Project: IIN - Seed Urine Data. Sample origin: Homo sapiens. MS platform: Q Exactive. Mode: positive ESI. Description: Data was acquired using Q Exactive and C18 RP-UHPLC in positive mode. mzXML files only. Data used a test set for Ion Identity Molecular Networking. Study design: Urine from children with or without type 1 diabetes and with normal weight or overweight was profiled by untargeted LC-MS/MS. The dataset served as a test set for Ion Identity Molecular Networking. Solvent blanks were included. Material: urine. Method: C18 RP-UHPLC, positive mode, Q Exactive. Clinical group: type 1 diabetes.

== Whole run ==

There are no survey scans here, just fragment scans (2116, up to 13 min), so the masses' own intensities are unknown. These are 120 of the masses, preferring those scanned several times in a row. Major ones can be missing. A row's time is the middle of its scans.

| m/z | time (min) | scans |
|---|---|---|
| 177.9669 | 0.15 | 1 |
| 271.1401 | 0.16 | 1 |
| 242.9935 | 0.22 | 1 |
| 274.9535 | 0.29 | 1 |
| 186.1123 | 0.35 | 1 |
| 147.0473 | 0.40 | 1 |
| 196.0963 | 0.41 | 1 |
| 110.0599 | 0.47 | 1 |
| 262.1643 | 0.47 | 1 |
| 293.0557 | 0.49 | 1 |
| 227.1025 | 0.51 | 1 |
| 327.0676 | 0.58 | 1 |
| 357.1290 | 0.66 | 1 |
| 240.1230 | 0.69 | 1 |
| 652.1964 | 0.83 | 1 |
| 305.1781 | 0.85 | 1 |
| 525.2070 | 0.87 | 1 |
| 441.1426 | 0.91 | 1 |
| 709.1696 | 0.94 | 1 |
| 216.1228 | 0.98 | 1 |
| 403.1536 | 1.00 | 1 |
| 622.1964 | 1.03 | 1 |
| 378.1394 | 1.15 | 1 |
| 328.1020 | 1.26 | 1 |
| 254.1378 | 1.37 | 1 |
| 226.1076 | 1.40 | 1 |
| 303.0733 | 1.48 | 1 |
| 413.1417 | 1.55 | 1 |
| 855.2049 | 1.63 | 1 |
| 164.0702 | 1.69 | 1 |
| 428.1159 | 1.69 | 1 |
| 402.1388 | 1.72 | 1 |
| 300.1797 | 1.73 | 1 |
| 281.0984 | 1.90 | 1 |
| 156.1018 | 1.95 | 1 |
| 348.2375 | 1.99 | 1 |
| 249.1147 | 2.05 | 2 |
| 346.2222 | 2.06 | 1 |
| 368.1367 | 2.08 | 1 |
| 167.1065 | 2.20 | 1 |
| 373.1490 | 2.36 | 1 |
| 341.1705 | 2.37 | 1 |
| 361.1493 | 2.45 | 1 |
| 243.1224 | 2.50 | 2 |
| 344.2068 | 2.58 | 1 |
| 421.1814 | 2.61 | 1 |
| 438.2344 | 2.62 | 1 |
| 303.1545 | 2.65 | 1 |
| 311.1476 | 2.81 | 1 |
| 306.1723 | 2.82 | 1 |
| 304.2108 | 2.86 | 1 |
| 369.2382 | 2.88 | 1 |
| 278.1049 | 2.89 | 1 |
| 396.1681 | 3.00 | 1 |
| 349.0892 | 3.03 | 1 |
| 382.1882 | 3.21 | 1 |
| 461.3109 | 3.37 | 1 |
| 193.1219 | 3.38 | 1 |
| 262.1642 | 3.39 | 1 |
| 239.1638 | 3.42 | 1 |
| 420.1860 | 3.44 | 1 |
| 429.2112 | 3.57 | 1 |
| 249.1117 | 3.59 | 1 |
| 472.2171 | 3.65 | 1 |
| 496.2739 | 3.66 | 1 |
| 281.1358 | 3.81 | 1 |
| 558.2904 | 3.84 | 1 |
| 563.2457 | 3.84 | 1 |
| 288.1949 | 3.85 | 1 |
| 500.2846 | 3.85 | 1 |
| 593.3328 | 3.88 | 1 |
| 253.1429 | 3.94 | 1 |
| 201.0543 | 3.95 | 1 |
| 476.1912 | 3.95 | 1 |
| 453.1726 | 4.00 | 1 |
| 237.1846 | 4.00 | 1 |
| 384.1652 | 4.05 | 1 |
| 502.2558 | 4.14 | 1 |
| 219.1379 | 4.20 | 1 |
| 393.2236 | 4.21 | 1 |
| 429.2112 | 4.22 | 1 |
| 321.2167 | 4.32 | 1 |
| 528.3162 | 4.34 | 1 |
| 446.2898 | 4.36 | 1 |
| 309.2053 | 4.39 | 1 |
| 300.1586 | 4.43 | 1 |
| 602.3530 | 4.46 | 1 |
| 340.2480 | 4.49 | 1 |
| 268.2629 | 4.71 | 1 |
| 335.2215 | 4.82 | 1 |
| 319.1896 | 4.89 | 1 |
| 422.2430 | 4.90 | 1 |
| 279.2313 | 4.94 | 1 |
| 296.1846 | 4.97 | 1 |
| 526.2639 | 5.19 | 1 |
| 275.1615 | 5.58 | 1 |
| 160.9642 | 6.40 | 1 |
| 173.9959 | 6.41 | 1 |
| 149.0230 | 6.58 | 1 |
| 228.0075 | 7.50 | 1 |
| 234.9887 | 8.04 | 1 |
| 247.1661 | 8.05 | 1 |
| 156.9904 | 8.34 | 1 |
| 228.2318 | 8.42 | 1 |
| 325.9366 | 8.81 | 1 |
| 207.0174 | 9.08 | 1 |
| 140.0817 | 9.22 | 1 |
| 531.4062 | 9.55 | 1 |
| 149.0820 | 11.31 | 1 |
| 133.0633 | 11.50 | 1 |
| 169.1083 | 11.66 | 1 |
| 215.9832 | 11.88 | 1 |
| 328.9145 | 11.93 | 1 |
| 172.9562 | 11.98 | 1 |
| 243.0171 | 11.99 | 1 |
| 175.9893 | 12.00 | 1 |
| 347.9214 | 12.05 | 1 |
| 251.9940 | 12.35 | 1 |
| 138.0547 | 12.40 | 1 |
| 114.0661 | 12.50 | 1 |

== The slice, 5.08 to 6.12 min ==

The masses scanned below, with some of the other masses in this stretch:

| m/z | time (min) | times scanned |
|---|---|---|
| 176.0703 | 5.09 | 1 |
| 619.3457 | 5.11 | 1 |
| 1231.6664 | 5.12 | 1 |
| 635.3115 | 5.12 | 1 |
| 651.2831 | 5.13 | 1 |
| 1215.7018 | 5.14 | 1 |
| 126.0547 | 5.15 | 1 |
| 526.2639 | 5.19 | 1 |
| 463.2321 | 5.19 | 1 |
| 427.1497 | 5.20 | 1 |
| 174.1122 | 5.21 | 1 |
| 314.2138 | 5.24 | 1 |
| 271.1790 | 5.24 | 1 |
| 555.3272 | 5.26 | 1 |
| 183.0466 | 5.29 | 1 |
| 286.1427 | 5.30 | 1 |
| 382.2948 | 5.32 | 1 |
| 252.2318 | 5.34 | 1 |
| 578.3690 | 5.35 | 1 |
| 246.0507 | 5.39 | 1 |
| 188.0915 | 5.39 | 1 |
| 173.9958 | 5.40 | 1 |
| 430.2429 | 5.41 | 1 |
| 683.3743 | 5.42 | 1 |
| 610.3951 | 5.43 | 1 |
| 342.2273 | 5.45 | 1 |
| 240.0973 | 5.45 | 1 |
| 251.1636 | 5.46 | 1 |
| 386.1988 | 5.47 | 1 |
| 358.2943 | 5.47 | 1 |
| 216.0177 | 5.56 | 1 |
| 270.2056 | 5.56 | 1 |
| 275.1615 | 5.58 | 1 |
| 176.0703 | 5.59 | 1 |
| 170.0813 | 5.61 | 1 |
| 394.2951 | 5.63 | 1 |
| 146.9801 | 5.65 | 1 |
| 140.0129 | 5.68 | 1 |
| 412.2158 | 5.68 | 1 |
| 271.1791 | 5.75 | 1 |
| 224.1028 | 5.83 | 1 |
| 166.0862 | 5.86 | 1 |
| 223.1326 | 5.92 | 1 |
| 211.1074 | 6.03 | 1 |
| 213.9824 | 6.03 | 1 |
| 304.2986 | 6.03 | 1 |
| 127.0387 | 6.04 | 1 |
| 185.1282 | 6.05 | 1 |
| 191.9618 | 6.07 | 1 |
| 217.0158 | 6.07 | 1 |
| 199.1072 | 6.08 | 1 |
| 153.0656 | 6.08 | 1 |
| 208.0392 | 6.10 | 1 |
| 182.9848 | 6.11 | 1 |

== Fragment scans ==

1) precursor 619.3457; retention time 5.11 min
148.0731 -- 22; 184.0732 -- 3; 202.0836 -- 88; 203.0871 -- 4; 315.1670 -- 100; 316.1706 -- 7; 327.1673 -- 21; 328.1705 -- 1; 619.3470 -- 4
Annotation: Likely Stercobilinogen, CCC1C(=O)NC(Cc2[nH]c(Cc3[nH]c(CC4NC(=O)C(C)C4CC)c(C)c3CCC(=O)O)c(CCC(=O)O)c2C)C1C (C33H48N4O6, [M+Na]+).
Peaks:
- 148.0731: C7H11NNaO+
- 202.0836: C10H13NNaO2+
- 619.3470: precursor
Ranked candidates for C33H48N4O6 [M+Na]+:
- Stercobilinogen, CCC1C(=O)NC(Cc2[nH]c(Cc3[nH]c(CC4NC(=O)C(C)C4CC)c(C)c3CCC(=O)O)c(CCC(=O)O)c2C)C1C 0.77
- none of these 0.23

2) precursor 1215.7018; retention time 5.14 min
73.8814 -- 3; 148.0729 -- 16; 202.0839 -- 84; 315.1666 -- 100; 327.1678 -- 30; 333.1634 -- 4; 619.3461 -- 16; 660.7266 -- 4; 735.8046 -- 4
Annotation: Comes out with scan 1, and the two masses fit one molecule, C33H48N4O6, as [M+Na]+ there and [2M+Na]+ here. That would make the ion C66H96N8NaO12+.
Peaks:
- 148.0729: C7H11NNaO+

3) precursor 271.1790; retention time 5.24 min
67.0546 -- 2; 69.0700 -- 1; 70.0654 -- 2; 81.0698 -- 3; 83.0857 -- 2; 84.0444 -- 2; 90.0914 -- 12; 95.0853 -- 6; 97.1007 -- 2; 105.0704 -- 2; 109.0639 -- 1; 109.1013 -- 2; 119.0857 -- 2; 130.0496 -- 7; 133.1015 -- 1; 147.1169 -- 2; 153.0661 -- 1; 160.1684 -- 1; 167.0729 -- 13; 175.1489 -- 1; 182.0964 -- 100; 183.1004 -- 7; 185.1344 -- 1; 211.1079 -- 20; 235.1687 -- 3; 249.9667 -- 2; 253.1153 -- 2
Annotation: Likely Doxylamine, CN(C)CCOC(C)(c1ccccc1)c1ccccn1 or a close isomer (C17H22N2O, [M+H]+).
Peaks:
- 90.0914: C4H12NO+ (loss of C13H11N)
- 95.0853: C7H11+ (loss of C10H12N2O)
- 167.0729: C12H9N+•
- 182.0964: C13H12N+ (loss of C4H11NO)
Ranked candidates for C17H22N2O [M+H]+:
- Doxylamine, CN(C)CCOC(C)(c1ccccc1)c1ccccn1 0.43
- none of these 0.57

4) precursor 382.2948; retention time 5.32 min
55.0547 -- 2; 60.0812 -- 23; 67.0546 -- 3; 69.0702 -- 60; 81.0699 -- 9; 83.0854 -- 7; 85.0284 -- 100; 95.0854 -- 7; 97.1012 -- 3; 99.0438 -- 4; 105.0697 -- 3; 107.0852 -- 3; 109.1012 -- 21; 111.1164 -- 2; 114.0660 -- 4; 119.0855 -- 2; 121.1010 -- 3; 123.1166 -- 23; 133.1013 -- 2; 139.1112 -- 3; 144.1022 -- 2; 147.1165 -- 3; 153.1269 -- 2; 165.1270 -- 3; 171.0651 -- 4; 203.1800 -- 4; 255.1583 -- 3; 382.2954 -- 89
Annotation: Level 3: related to CAR 18:2, with -C3H6 (-42.0470 Da). 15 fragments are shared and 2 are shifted. So [M+H]+ of C22H39NO4. Reads as C3H6 fewer (shorter chain). The formula is firmer than the structure.
Peaks:
- 55.0547: C4H7+
- 60.0812: C3H10N+
- 67.0546: C5H7+
- 69.0702: C5H9+
- 81.0699: C6H9+
- 83.0854: C6H11+
- 85.0284: C4H5O2+
- 95.0854: C7H11+
- 97.1012: C7H13+
- 105.0697: C8H9+
- 109.1012: C8H13+
- 111.1164: C8H15+
- 119.0855: C9H11+
- 121.1010: C9H13+
- 123.1166: C9H15+
- 144.1022: C7H14NO2+
- 147.1165: C11H15+
- 203.1800: C15H23+ (loss of C7H17NO4)
- 382.2954: precursor

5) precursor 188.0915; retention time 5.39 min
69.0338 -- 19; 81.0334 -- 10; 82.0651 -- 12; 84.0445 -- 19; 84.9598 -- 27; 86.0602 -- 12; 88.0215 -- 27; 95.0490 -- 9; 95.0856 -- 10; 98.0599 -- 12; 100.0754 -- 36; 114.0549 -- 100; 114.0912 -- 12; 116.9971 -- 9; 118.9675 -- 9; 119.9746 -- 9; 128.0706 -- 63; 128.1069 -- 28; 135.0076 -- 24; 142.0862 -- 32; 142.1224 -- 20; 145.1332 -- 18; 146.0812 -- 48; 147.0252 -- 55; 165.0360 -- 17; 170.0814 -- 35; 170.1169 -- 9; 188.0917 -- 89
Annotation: C8H14NO4+; most likely C8H13NO4 as [M+H]+. No structure assigned.
Peaks:
- 69.0338: C4H5O+ (loss of C4H9NO3)
- 81.0334: C5H5O+ (loss of C3H9NO3)
- 82.0651: C5H8N+ (loss of C3H6O4)
- 84.0445: C4H6NO+ (loss of C4H8O3)
- 86.0602: C4H8NO+ (loss of C4H6O3)
- 95.0490: C6H7O+ (loss of C2H7NO3)
- 95.0856: C7H11+ (loss of CH3NO4)
- 98.0599: C5H8NO+ (loss of C3H6O3)
- 100.0754: C5H10NO+ (loss of C3H4O3)
- 114.0549: C5H8NO2+ (loss of C3H6O2)
- 114.0912: C6H12NO+ (loss of C2H2O3)
- 128.0706: C6H10NO2+ (loss of C2H4O2)
- 142.0862: C7H12NO2+ (loss of CH2O2)
- 146.0812: C6H12NO3+ (loss of C2H2O)
- 170.0814: C8H12NO3+ (loss of H2O)
- 188.0917: precursor

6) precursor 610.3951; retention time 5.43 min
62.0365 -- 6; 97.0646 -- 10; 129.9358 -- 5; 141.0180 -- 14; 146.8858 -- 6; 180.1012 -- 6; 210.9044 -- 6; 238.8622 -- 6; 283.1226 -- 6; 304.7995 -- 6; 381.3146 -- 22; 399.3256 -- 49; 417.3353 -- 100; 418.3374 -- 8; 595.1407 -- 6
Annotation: C33H56NO9+; most likely C33H52O9 as [M+NH4]+. No structure assigned.
Peaks:
- 97.0646: C6H9O+
- 141.0180: C6H5O4+
- 180.1012: C10H14NO2+
- 381.3146: C27H41O+
- 399.3256: C27H43O2+
- 417.3353: C27H45O3+ (loss of C6H11NO6)

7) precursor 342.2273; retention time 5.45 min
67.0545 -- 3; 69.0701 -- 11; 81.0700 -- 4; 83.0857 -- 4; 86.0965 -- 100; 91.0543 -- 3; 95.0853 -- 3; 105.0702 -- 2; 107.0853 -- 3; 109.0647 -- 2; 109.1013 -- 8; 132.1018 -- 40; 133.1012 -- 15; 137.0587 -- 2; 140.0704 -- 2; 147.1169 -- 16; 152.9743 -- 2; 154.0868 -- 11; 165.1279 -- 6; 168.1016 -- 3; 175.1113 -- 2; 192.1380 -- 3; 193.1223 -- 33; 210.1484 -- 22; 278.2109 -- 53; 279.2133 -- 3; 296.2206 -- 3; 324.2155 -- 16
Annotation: C18H32NO5+; most likely C18H31NO5 as [M+H]+. No structure assigned.
Peaks:
- 69.0701: C5H9+
- 86.0965: C5H12N+
- 109.1013: C8H13+
- 132.1018: C6H14NO2+
- 133.1012: C10H13+
- 147.1169: C11H15+ (loss of C7H17NO5)
- 154.0868: C8H12NO2+ (loss of C10H20O3)
- 165.1279: C11H17O+ (loss of C7H15NO4)
- 193.1223: C12H17O2+ (loss of C6H15NO3)
- 210.1484: C12H20NO2+ (loss of C6H12O3)
- 278.2109: C17H28NO2+ (loss of CH2O2 + H2O)
- 324.2155: C18H30NO4+ (loss of H2O)

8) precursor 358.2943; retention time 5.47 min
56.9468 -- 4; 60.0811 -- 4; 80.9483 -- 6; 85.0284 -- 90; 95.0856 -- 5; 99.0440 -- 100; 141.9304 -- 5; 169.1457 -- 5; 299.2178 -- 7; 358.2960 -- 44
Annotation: Composition C20H40NO4+; not identified further. Class: Fatty Acyls.
Peaks:
- 60.0811: C3H10N+
- 85.0284: C4H5O2+
- 95.0856: C7H11+
- 99.0440: C5H7O2+
- 358.2960: precursor

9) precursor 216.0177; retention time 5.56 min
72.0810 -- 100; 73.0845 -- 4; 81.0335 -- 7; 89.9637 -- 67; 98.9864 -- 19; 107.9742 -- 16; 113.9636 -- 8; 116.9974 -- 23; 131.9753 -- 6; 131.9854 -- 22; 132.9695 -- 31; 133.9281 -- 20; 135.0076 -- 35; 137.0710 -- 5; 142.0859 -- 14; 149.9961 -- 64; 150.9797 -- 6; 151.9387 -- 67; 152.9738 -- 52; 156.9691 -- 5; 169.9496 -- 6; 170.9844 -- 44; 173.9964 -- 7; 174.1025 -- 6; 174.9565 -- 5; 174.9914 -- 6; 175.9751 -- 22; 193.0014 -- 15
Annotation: Reads as inorganic or metal-containing ion.

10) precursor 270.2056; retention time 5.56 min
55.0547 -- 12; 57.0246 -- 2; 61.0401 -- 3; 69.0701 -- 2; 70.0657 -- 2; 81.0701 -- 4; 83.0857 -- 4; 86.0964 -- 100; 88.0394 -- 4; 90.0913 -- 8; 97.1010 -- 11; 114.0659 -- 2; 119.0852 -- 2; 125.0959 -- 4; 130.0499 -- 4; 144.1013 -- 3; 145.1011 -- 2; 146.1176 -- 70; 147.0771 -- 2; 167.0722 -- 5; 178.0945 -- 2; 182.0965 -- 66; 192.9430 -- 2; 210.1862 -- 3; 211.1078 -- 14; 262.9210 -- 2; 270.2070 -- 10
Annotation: Best ion formula, uncertain: C15H28NO3+.
Peaks:
- 55.0547: C4H7+
- 86.0964: C5H12N+ (loss of C10H16O3)
- 88.0394: C3H6NO2+ (loss of C12H22O)
- 90.0913: C4H12NO+ (loss of C11H16O2)
- 97.1010: C7H13+ (loss of C8H15NO3)
- 130.0499: C5H8NO3+ (loss of C10H20)
- 146.1176: C7H16NO2+ (loss of C8H12O)
- 270.2070: precursor

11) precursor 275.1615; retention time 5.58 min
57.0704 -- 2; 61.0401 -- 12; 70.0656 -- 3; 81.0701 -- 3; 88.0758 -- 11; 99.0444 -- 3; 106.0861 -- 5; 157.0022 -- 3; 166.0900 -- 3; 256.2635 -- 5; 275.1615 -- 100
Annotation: Small ions: 106.0861 C4H12NO2+, 99.0444 C5H7O2+, 88.0758 C4H10NO+, 81.0701 C6H9+, 70.0656 C4H8N+, 57.0704 C4H9+. No formula scored well. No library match.

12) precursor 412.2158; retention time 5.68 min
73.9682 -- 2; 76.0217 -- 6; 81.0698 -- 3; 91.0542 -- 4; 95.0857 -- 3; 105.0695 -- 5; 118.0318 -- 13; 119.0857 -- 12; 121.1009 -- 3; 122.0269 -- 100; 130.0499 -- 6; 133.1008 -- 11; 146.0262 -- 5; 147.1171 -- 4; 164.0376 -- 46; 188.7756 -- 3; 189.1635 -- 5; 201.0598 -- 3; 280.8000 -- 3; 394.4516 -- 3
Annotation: C21H34NO5S+; most likely C21H33NO5S as [M+H]+. No structure assigned.
Peaks:
- 76.0217: C2H6NS+
- 91.0542: C7H7+
- 105.0695: C8H9+
- 118.0318: C4H8NOS+
- 119.0857: C9H11+
- 122.0269: C3H8NO2S+
- 130.0499: C5H8NO3+
- 133.1008: C10H13+
- 146.0262: C5H8NO2S+
- 164.0376: C5H10NO3S+
- 189.1635: C14H21+
Ranked candidates for C21H33NO5S [M+H]+:
- CCCCCCCC=CC=CC=CC(CC(=O)O)SCC(NC(C)=O)C(=O)O (in silico) 0.14
- CCCCCC=CC=CC=CC(CCCC(=O)O)SCC(NC(C)=O)C(=O)O (in silico) 0.03
- none of these 0.83

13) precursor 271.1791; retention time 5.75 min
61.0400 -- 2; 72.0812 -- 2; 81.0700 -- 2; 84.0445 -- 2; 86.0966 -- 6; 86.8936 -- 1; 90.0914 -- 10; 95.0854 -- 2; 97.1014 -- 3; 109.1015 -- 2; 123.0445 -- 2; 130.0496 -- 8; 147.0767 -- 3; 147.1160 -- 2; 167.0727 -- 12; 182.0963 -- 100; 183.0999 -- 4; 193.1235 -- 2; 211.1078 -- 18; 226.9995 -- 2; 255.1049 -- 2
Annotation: Doxylamine, CN(C)CCOC(C)(c1ccccc1)c1ccccn1 or a close isomer (C17H22N2O, [M+H]+).
Peaks:
- 86.0966: C5H12N+ (loss of C12H11NO)
- 90.0914: C4H12NO+ (loss of C13H11N)
- 167.0727: C12H9N+•
- 182.0963: C13H12N+ (loss of C4H11NO)
Ranked candidates for C17H22N2O [M+H]+:
- Doxylamine, CN(C)CCOC(C)(c1ccccc1)c1ccccn1 0.43
- none of these 0.57

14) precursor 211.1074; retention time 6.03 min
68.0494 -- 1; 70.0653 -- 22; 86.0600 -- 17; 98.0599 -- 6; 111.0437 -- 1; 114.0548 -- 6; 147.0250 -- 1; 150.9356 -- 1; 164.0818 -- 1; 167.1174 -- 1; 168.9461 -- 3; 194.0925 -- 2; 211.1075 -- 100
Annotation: Tentatively Cyclic-Pro-hyp, O=C1C2CC(O)CN2C(=O)C2CCCN12 or a related isomer (C10H14N2O3, [M+H]+).
Peaks:
- 68.0494: C4H6N+ (loss of C6H9NO3)
- 70.0653: C4H8N+ (loss of C6H7NO3)
- 86.0600: C4H8NO+ (loss of C6H7NO2)
- 98.0599: C5H8NO+ (loss of C5H7NO2)
- 114.0548: C5H8NO2+ (loss of C5H7NO)
- 211.1075: precursor

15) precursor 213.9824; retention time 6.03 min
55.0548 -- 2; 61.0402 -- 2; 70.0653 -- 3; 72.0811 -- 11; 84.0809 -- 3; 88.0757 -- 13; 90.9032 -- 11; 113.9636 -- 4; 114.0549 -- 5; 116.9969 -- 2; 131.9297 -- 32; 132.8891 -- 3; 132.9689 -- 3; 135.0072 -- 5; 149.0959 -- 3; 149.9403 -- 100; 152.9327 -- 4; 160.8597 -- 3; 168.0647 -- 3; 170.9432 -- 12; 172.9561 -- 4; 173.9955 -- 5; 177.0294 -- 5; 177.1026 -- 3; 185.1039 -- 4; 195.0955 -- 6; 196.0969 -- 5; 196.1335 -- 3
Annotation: Reads as inorganic or metal-containing ion.

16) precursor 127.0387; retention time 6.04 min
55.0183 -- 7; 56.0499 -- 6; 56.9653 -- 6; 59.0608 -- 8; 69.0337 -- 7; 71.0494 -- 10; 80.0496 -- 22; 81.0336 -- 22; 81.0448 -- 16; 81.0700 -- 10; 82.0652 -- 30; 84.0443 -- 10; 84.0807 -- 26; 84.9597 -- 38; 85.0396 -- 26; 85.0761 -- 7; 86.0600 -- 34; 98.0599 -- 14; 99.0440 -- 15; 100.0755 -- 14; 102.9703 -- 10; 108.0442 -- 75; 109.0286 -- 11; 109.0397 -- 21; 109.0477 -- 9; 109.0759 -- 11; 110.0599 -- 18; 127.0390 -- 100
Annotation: Neutral losses: H2O to 109.0286, CO to 99.0440, CH2O2 to 81.0336. Small ions: 109.0286 C6H5O2+, 99.0440 C5H7O2+, 85.0396 C3H5N2O+, 81.0448 C4H5N2+, 81.0336 C5H5O+, 71.0494 C4H7O+, 69.0337 C4H5O+, 55.0183 C3H3O+. No formula scored well. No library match.

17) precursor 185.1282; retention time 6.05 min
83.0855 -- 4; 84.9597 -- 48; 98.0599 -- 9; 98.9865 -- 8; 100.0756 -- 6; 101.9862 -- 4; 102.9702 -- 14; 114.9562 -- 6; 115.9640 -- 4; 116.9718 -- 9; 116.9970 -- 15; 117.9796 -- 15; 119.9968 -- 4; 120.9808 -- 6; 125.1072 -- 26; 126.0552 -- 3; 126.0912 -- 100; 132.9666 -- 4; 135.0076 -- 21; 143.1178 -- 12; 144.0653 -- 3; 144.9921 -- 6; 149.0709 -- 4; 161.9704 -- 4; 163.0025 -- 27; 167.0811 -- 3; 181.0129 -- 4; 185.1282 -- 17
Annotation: C9H17N2O2+; most likely C9H16N2O2 as [M+H]+. No structure assigned.

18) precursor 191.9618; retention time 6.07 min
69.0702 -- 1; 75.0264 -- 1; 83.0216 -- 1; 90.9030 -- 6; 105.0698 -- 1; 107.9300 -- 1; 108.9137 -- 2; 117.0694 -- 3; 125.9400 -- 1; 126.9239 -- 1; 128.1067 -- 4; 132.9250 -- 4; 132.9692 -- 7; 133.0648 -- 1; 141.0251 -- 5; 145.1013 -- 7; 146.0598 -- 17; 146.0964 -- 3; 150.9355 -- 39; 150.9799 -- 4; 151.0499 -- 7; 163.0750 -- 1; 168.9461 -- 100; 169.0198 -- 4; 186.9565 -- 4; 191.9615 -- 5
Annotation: Probably not a sample metabolite as such: iron adduct ion, FeC3H7N3OCl+.

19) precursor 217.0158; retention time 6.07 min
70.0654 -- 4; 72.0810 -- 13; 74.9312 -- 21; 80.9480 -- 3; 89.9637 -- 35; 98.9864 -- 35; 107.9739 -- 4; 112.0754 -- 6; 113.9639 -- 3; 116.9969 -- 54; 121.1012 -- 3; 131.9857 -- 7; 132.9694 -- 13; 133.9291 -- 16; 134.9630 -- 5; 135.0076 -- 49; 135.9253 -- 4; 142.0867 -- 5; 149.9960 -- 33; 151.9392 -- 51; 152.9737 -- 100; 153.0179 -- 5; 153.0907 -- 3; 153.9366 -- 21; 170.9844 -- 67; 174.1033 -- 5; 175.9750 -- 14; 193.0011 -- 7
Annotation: Reads as inorganic or metal-containing ion.

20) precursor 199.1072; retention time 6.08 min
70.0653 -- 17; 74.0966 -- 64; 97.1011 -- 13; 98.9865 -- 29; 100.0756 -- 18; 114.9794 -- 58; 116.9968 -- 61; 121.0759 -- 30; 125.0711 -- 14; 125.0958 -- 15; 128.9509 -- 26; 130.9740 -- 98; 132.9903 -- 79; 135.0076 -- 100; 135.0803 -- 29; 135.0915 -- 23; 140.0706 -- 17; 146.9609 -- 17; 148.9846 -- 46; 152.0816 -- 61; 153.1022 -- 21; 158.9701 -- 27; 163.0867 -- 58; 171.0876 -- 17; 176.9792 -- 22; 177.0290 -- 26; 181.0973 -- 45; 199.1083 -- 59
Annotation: Best ion formula, uncertain: C9H15N2O3+. This ion alone may not settle the call. Much of the strong signal is not assigned to this ion.

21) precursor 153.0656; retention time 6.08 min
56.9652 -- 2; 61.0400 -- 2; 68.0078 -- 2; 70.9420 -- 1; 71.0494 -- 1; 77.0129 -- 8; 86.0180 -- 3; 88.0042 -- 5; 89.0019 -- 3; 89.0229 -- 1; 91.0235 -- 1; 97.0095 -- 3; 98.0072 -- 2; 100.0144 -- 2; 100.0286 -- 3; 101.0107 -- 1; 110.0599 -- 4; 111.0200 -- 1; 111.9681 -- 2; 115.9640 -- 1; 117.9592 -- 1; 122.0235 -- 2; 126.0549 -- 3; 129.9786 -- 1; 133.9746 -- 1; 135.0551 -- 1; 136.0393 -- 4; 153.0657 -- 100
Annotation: Likely N1-Methyl-2-pyridone-5-carboxamide, Cn1cc(C(N)=O)ccc1=O (C7H8N2O2, [M+H]+).

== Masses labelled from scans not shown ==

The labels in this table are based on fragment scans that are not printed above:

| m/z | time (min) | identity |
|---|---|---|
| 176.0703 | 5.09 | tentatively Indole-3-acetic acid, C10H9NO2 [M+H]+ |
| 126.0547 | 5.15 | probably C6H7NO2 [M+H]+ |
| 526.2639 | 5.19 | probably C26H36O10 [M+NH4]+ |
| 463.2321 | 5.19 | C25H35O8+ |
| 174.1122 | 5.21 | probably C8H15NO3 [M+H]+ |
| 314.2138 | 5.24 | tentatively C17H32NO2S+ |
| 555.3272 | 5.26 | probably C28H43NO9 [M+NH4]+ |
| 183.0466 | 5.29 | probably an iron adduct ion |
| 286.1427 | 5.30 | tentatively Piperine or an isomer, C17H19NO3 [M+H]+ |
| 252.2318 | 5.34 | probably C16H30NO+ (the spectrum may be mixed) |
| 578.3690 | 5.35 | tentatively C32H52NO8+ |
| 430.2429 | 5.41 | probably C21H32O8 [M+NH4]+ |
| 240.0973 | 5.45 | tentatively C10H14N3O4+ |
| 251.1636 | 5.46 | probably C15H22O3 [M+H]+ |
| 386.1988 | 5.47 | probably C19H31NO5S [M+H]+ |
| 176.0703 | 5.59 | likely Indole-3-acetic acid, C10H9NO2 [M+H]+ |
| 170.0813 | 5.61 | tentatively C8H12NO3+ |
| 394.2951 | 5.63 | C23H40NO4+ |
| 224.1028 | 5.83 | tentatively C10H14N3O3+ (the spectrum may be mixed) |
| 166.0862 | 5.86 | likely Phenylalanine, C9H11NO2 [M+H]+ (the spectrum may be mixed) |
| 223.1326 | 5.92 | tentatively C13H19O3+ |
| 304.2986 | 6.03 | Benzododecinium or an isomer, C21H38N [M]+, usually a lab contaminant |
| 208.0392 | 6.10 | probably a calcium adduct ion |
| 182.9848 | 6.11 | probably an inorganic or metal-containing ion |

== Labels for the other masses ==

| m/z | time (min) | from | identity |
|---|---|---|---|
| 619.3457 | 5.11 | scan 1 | likely Stercobilinogen, C33H48N4O6 [M+Na]+ |
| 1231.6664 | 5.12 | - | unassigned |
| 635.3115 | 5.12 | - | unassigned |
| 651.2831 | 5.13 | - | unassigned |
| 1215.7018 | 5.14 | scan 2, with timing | probably [2M+Na]+ of the molecule that gives 619.3457 (likely Stercobilinogen) |
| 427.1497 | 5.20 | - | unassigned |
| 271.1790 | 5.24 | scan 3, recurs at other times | likely Doxylamine or an isomer, C17H22N2O [M+H]+ (perhaps background, or a peak's tail) |
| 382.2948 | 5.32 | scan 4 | probably C22H39NO4 [M+H]+ |
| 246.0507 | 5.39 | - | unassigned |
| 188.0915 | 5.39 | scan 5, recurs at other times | probably C8H13NO4 [M+H]+ (perhaps background, or a peak's tail) |
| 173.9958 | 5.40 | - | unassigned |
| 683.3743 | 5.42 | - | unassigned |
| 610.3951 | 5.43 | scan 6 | probably C33H52O9 [M+NH4]+ |
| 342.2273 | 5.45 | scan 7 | probably C18H31NO5 [M+H]+ |
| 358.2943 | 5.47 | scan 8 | C20H40NO4+ |
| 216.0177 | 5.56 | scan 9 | probably an inorganic or metal-containing ion |
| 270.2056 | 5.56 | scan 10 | tentatively C15H28NO3+ |
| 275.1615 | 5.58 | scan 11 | unassigned |
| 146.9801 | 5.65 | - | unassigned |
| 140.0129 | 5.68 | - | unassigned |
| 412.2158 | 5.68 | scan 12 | probably C21H33NO5S [M+H]+ |
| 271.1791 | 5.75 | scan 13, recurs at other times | Doxylamine or an isomer, C17H22N2O [M+H]+ (perhaps background, or a peak's tail) |
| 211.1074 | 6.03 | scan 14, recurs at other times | tentatively Cyclic-Pro-hyp or an isomer, C10H14N2O3 [M+H]+ (perhaps background, or a peak's tail) |
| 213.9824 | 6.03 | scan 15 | probably an inorganic or metal-containing ion |
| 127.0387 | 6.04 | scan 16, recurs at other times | unassigned (perhaps background, or a peak's tail) |
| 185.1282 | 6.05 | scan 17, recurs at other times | probably C9H16N2O2 [M+H]+ (perhaps background, or a peak's tail) |
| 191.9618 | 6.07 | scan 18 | probably an iron adduct ion |
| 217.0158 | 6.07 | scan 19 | probably an inorganic or metal-containing ion |
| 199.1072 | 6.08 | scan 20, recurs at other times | tentatively C9H15N2O3+ (the spectrum may be mixed) (perhaps background, or a peak's tail) |
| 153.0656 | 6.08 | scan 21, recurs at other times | likely N1-Methyl-2-pyridone-5-carboxamide, C7H8N2O2 [M+H]+ (perhaps background, or a peak's tail) |

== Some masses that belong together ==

- At 5.11 min, 2 masses probably come from one molecule, likely Stercobilinogen (C33H48N4O6): 619.3457 [M+Na]+ and 1215.7018 [2M+Na]+.